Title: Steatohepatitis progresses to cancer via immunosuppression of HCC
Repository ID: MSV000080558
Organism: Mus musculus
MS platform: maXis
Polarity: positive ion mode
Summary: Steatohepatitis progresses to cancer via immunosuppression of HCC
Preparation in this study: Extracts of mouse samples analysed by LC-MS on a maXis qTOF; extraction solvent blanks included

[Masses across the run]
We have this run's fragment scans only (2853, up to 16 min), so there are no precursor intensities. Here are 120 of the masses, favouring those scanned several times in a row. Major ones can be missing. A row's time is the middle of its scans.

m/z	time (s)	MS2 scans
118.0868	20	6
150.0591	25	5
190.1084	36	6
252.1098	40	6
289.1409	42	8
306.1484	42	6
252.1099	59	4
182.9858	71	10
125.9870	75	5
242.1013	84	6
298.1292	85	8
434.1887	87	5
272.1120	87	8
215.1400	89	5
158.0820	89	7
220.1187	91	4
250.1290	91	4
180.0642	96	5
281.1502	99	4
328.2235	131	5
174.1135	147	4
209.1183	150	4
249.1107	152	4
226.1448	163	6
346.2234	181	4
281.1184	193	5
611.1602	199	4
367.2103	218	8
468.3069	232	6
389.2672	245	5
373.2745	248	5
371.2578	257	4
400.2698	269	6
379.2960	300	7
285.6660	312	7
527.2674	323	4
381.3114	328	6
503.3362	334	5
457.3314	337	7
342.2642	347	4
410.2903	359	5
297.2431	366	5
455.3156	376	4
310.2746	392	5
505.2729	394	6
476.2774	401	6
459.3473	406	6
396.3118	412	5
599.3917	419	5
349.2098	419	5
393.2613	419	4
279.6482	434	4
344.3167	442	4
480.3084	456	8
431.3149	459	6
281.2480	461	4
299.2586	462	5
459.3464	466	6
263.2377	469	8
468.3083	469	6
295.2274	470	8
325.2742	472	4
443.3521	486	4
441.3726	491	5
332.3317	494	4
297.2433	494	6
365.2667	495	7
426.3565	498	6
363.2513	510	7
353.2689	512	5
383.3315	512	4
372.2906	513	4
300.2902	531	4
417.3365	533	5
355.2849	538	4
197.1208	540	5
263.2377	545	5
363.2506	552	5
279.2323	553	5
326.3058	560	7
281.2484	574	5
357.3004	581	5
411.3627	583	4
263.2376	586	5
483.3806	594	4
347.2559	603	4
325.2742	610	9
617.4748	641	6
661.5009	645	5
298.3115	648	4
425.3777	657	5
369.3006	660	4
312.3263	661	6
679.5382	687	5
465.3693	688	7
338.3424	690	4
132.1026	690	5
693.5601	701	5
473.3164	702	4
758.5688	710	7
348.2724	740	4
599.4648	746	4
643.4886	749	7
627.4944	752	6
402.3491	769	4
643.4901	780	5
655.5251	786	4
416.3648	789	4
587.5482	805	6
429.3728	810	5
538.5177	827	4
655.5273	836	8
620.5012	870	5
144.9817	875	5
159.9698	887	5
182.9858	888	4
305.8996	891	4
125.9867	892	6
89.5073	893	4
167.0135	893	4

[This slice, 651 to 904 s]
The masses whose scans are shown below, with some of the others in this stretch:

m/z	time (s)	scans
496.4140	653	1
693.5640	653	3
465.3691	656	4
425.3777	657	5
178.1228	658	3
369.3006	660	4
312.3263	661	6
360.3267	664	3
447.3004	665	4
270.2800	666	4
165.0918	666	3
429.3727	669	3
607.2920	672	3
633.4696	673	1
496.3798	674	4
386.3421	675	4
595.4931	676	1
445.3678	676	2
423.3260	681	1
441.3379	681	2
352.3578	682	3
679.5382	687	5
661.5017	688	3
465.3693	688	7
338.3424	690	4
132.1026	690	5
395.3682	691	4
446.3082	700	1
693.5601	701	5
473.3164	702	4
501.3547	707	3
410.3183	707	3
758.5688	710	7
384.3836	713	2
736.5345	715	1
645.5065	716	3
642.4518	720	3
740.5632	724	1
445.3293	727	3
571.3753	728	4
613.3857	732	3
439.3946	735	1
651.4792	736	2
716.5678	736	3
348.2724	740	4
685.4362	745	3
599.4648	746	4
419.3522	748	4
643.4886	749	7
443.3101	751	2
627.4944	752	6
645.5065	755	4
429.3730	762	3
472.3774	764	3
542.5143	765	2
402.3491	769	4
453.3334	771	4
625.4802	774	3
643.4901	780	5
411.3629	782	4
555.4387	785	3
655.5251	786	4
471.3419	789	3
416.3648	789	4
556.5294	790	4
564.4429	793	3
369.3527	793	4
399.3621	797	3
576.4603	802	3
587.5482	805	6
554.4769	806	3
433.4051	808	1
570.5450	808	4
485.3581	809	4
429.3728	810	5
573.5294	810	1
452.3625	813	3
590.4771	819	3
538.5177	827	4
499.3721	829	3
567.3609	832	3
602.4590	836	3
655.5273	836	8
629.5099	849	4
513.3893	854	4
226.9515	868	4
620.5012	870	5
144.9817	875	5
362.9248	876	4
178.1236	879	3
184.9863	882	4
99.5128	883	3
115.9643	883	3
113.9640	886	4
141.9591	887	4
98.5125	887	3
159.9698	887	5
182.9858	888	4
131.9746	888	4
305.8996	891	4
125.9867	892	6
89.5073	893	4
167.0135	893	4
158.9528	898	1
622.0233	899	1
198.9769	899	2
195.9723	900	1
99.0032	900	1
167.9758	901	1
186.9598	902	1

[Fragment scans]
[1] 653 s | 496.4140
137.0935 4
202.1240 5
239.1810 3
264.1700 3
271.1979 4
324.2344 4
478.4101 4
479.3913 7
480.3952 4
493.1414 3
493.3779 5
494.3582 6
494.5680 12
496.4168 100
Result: Best ion formula, uncertain: C31H55NNaO2+. This ion alone may not settle the call.

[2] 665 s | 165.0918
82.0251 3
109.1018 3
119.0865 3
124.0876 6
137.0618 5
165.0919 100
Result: Best ion formula, uncertain: C10H13O2+. This scan alone may not settle the call.
Peak formulas, by exact mass:
  m/z 109.1018 C8H13+ loss of C2O2
  m/z 119.0865 C9H11+ loss of CH2O2
  m/z 165.0919 C10H13O2+ (precursor)
Possible structures for C10H12O2 [M+H]+ (probability):
  4-methyl-2-[(1E)-3-methylbuta-1,3-dienyl]-2H-furan-5-one, C=C(C)C=CC1C=C(C)C(=O)O1 (23%)
  3a-methyl-3,5,6,7-tetrahydroindene-2,4-dione, CC12CC(=O)C=C1CCCC2=O (14%)
  5-methyl-7,7a-dihydro-4H-1-benzofuran-3a-carbaldehyde, CC1=CCC2OC=CC2(C=O)C1 (11%)
  something else (52%)

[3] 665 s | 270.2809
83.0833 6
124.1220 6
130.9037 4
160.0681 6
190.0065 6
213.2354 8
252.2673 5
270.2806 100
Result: Best ion formula, uncertain: C17H36NO+. This scan alone may not settle the call.

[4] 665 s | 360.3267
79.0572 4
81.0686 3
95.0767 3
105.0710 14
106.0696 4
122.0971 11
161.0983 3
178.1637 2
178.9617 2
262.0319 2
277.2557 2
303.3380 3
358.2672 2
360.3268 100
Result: Tentatively C16 0 N-Acyl 2-phenylethylamine, CCCCCCCCCCCCCCCC(=O)NCCc1ccccc1 or a related isomer (C24H41NO, [M+H]+).

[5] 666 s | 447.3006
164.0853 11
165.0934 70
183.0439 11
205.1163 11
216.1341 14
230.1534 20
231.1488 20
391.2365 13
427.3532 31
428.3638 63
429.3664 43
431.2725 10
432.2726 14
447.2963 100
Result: Formula: undetermined. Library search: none.

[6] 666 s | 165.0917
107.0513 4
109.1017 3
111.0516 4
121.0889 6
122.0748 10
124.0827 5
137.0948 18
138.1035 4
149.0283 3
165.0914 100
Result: Ion formula C10H13O2+; adduct and structure open. This scan alone may not settle the call.

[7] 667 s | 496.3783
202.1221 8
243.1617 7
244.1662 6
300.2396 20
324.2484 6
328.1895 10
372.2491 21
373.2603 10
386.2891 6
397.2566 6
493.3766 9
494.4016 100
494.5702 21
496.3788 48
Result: Best ion formula, uncertain: C32H50NO3+. This scan alone may not settle the call. Much of the strong signal is not assigned to this ion.

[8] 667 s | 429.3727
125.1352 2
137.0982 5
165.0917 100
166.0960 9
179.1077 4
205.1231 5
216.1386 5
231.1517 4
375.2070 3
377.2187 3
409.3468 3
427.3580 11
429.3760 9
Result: Ion formula C29H49O2+; adduct and structure open. This scan alone may not settle the call.
Peak formulas, by exact mass:
  m/z 165.0917 C10H13O2+
  m/z 205.1231 C13H17O2+
  m/z 429.3760 C29H49O2+ (precursor)

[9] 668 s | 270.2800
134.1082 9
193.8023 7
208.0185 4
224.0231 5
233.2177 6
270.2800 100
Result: Ion formula C17H36NO+; adduct and structure open. This scan alone may not settle the call.

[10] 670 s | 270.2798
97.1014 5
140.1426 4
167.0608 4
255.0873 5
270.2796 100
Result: Ion formula C17H36NO+; adduct and structure open.

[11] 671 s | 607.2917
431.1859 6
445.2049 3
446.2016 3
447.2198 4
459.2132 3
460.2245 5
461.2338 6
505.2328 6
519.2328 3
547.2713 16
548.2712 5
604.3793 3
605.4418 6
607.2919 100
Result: Best ion formula, uncertain: C36H39N4O5+.
Peak formulas, by exact mass:
  m/z 445.2049 C29H25N4O+ loss of C7H14O4
  m/z 460.2245 C27H30N3O4+ loss of C9H9NO
  m/z 519.2328 C36H29N3O+•
  m/z 547.2713 C34H35N4O3+ loss of C2H4O2
  m/z 548.2712 C35H36N2O4+•
  m/z 607.2919 C36H39N4O5+ (precursor)

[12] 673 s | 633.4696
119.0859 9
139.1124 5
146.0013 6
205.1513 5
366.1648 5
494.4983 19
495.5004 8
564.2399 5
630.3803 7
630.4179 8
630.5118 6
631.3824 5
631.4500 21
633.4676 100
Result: Low-mass fragments fit 139.1124 C9H15O+, 119.0859 C9H11+. Formula: undetermined. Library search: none.

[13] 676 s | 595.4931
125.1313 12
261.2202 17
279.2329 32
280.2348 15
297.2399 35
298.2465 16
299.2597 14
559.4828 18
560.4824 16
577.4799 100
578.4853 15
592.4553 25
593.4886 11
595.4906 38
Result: Ion formula C36H67O6+; adduct and structure open.

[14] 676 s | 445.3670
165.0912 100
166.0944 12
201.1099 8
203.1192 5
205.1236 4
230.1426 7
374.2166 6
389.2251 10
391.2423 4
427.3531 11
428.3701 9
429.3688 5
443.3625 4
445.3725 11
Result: Likely formula C29H48O3 ([M+H]+, ion C29H49O3+). Class: Prenol lipids.
Peak formulas, by exact mass:
  m/z 165.0912 C10H13O2+
  m/z 205.1236 C13H17O2+
  m/z 445.3725 C29H49O3+ (precursor)

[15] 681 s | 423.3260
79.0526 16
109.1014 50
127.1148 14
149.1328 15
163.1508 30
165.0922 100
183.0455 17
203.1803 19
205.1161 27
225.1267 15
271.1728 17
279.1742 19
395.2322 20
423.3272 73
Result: Best ion formula, uncertain: C29H43O2+.

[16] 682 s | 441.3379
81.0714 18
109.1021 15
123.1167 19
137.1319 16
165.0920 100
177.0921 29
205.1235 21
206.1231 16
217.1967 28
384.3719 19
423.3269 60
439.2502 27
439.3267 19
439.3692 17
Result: Likely formula C29H44O3 ([M+H]+, ion C29H45O3+). Class: Prenol lipids.
Peak formulas, by exact mass:
  m/z 109.1021 C8H13+
  m/z 123.1167 C9H15+
  m/z 137.1319 C10H17+
  m/z 165.0920 C10H13O2+
  m/z 177.0921 C11H13O2+
  m/z 205.1235 C13H17O2+
  m/z 217.1967 C16H25+
  m/z 423.3269 C29H43O2+ loss of H2O
Possible structures for C29H44O3 [M+H]+ (probability):
  Vatiquinone, CC(C)=CCCC(C)=CCCC(C)=CCCC(C)(O)CCC1=C(C)C(=O)C(C)=C(C)C1=O (49%)
  13'-hydroxy-alpha-tocotrienol, CC(=CCCC(C)=CCCC(C)=CCCC1(C)CCc2c(C)c(O)c(C)c(C)c2O1)CO (6%)
  something else (45%)

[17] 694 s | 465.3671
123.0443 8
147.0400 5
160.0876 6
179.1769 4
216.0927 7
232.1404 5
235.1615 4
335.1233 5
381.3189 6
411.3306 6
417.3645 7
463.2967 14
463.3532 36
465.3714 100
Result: Losses from the precursor: CH4S to 417.3645. Formula: undetermined. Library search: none.

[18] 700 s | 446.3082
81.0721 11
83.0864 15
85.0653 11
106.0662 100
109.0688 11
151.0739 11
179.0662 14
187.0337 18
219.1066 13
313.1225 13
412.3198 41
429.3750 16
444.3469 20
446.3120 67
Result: Losses from the precursor: H2S to 412.3198. Low-mass fragments fit 106.0662 C7H8N+, 85.0653 C5H9O+, 83.0864 C6H11+. Formula: undetermined. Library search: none.

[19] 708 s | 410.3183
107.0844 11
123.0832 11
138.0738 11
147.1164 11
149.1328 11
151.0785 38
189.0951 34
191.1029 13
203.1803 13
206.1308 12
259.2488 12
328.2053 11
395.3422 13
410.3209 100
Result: Low-mass fragments fit 149.1328 C11H17+, 147.1164 C11H15+. Formula: undetermined. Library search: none.

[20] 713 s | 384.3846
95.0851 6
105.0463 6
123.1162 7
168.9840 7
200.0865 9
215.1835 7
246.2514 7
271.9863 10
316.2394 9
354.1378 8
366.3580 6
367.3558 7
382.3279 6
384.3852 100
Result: Best ion formula, uncertain: C24H50NO2+.

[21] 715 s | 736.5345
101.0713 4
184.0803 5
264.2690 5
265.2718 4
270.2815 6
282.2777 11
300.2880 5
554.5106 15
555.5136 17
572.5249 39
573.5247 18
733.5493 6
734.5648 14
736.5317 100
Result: A weak lead: HexCer 34:2;O3, C40H75NO9, [M+Na]+. This ion alone may not settle the call.
Peak formulas, by exact mass:
  m/z 264.2690 C18H34N+
  m/z 572.5249 C34H70NO5+ loss of C6H5NaO4
  m/z 736.5317 C40H75NNaO9+ (precursor)

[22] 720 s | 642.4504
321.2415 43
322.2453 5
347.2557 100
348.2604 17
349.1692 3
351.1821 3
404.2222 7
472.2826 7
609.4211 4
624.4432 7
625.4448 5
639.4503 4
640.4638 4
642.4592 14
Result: Ranked ion formulas (unconfirmed): C34H64N3O6S+, score 0.25. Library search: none.

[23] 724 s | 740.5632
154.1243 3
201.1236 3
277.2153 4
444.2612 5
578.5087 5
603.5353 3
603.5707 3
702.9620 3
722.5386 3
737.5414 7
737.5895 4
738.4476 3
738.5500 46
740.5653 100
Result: Best ion formula, uncertain: C42H79NO7P+. This scan alone may not settle the call.

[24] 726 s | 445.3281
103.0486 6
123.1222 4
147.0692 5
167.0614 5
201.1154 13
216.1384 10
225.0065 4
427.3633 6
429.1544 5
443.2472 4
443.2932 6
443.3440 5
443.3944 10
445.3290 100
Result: Best ion formula, uncertain: C26H46NaO4+. This ion alone may not settle the call.

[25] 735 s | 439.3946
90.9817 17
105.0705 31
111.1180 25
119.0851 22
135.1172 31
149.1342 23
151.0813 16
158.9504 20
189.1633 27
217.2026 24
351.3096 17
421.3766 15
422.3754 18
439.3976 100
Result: Best ion formula, uncertain: C31H51O+. Much of the strong signal is not assigned to this ion.

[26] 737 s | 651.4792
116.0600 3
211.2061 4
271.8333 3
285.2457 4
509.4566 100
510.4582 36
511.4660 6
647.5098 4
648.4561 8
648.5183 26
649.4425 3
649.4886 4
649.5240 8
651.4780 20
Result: Best ion formula, uncertain: C34H69NO8P+. Class: Glycerophospholipids. What was isolated is the M+1 isotope of that ion.

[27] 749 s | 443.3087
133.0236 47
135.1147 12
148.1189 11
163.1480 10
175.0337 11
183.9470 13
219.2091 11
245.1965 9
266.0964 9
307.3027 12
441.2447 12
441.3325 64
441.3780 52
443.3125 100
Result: Low-mass fragments fit 163.1480 C12H19+. Formula: undetermined. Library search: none.

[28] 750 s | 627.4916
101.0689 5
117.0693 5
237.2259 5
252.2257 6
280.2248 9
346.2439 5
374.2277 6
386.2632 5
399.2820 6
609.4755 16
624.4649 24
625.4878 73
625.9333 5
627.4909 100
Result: Low-mass fragments fit 117.0693 C9H9+. Formula: undetermined. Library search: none.

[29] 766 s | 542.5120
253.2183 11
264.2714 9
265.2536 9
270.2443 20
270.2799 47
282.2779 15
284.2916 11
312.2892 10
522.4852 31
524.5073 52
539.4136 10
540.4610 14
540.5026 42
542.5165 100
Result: Ion formula C33H68NO4+; adduct and structure open. This scan alone may not settle the call.

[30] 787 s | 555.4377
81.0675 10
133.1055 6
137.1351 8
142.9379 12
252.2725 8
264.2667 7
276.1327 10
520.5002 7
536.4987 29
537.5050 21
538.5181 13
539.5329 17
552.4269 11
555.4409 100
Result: Formula: undetermined. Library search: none.

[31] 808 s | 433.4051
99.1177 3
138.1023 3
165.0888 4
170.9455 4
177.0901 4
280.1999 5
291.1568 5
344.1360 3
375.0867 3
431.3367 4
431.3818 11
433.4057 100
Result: Best ion formula, uncertain: C29H53O2+. This scan alone may not settle the call.

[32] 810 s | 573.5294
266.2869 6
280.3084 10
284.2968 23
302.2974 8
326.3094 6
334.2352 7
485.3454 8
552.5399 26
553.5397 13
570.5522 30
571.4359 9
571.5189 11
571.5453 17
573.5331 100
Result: Formula: undetermined. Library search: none.

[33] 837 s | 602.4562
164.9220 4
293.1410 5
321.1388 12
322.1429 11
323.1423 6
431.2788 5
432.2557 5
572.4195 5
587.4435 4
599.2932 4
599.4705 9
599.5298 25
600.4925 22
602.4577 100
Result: Formula: undetermined. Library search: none.

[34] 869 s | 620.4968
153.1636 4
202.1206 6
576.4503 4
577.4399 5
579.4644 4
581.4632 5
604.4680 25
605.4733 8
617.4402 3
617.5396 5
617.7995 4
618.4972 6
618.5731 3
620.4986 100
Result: Low-mass fragments fit 153.1636 C11H21+. Formula: undetermined. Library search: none.

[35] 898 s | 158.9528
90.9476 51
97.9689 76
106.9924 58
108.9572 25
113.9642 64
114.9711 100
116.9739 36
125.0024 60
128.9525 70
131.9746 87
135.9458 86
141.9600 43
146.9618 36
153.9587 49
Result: Likely inorganic or metal-containing ion.

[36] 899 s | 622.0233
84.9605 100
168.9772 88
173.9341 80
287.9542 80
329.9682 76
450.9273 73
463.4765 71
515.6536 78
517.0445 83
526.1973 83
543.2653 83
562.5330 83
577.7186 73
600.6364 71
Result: Likely inorganic or metal-containing ion.

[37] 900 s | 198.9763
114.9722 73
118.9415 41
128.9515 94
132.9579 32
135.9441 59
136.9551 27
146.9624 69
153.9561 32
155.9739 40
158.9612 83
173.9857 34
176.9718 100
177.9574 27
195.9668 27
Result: Likely inorganic or metal-containing ion.

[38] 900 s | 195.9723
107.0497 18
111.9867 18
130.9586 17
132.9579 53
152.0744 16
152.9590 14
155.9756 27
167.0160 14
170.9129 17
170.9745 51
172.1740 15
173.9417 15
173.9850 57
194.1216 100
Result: Likely inorganic or metal-containing ion.

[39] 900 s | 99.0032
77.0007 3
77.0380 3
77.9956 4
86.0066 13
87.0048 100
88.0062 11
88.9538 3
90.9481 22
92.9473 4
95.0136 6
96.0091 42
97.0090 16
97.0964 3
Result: Formula: undetermined. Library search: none.

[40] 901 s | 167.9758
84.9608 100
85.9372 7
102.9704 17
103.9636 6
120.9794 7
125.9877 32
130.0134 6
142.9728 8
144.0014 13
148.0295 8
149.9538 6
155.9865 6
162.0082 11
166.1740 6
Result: Likely inorganic or metal-containing ion.

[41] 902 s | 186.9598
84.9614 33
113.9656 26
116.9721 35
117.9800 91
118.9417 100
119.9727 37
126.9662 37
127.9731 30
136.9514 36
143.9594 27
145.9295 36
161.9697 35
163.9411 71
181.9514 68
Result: Likely inorganic or metal-containing ion.

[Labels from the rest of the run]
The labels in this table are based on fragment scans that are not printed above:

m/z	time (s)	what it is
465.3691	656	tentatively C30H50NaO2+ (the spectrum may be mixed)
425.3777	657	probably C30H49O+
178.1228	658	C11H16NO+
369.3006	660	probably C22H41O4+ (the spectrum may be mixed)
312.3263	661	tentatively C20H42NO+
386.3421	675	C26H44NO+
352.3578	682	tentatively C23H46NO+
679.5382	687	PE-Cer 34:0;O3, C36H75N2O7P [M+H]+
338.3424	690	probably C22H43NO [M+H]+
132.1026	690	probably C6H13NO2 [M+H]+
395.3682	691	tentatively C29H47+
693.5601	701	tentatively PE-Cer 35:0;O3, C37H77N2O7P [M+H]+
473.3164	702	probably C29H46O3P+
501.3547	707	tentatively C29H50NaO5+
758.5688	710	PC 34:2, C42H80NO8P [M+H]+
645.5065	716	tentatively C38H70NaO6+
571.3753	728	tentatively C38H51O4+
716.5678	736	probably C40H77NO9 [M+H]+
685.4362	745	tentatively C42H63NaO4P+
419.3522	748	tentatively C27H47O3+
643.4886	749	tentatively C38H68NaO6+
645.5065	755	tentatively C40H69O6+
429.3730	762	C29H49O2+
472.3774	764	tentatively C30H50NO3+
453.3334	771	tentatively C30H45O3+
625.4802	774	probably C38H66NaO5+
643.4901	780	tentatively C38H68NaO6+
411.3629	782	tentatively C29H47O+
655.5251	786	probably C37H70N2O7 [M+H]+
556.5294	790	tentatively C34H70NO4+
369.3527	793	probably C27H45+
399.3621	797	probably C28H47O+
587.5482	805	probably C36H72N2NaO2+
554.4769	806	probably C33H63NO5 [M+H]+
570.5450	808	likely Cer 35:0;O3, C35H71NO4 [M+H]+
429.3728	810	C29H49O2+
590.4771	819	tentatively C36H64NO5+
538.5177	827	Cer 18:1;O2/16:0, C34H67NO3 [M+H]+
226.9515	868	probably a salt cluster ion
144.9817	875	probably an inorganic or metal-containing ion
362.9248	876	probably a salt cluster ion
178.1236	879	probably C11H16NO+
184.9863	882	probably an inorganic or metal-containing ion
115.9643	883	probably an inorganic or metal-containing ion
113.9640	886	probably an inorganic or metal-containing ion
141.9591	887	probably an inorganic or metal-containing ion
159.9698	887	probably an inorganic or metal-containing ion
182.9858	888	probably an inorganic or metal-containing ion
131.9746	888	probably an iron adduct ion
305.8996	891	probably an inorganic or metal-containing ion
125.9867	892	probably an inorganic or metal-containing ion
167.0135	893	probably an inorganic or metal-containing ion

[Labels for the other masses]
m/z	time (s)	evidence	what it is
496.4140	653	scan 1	tentatively C31H55NNaO2+
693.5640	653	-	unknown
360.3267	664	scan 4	tentatively C16 0 N-Acyl 2-phenylethylamine or an isomer, C24H41NO [M+H]+
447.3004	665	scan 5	unknown
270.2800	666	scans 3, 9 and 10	tentatively C17H36NO+
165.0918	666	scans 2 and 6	tentatively C10H13O2+
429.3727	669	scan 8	probably C29H49O2+
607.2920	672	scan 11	tentatively C36H39N4O5+
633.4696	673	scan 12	unknown
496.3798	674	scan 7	tentatively C32H50NO3+ (the spectrum may be mixed)
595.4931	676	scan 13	probably C36H67O6+
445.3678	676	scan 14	probably C29H48O3 [M+H]+
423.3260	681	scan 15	tentatively C29H43O2+
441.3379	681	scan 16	probably C29H44O3 [M+H]+
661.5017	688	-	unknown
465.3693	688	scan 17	unknown
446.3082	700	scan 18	unknown
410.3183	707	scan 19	unknown
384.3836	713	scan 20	tentatively C24H50NO2+
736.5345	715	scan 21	tentatively HexCer 34:2;O3, C40H75NO9 [M+Na]+
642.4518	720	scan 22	unknown
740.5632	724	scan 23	tentatively C42H79NO7P+
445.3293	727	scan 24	tentatively C26H46NaO4+
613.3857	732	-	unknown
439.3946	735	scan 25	tentatively C31H51O+ (the spectrum may be mixed)
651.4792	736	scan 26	perhaps an isotope peak of C34H69NO8P+
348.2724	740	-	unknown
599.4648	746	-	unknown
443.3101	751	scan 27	unknown
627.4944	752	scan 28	unknown
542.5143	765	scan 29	probably C33H68NO4+
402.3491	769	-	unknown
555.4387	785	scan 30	unknown
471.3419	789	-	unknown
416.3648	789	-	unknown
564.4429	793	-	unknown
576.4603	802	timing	probably [M+Na]+ of the molecule that gives 554.4769 (C33H63NO5)
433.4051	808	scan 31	tentatively C29H53O2+
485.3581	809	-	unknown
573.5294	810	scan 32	unknown
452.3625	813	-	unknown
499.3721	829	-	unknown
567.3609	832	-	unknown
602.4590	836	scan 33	unknown
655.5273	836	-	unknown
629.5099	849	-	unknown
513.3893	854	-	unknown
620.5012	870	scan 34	unknown
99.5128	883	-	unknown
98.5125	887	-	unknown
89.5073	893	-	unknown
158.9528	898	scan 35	probably an inorganic or metal-containing ion
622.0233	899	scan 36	probably an inorganic or metal-containing ion
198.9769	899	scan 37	probably an inorganic or metal-containing ion
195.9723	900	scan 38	probably an inorganic or metal-containing ion
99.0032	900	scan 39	unknown
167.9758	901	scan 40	probably an inorganic or metal-containing ion
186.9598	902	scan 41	probably an inorganic or metal-containing ion

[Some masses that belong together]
- At 806 s, 2 masses probably come from one molecule, C33H63NO5: 554.4769 [M+H]+ and 576.4603 [M+Na]+.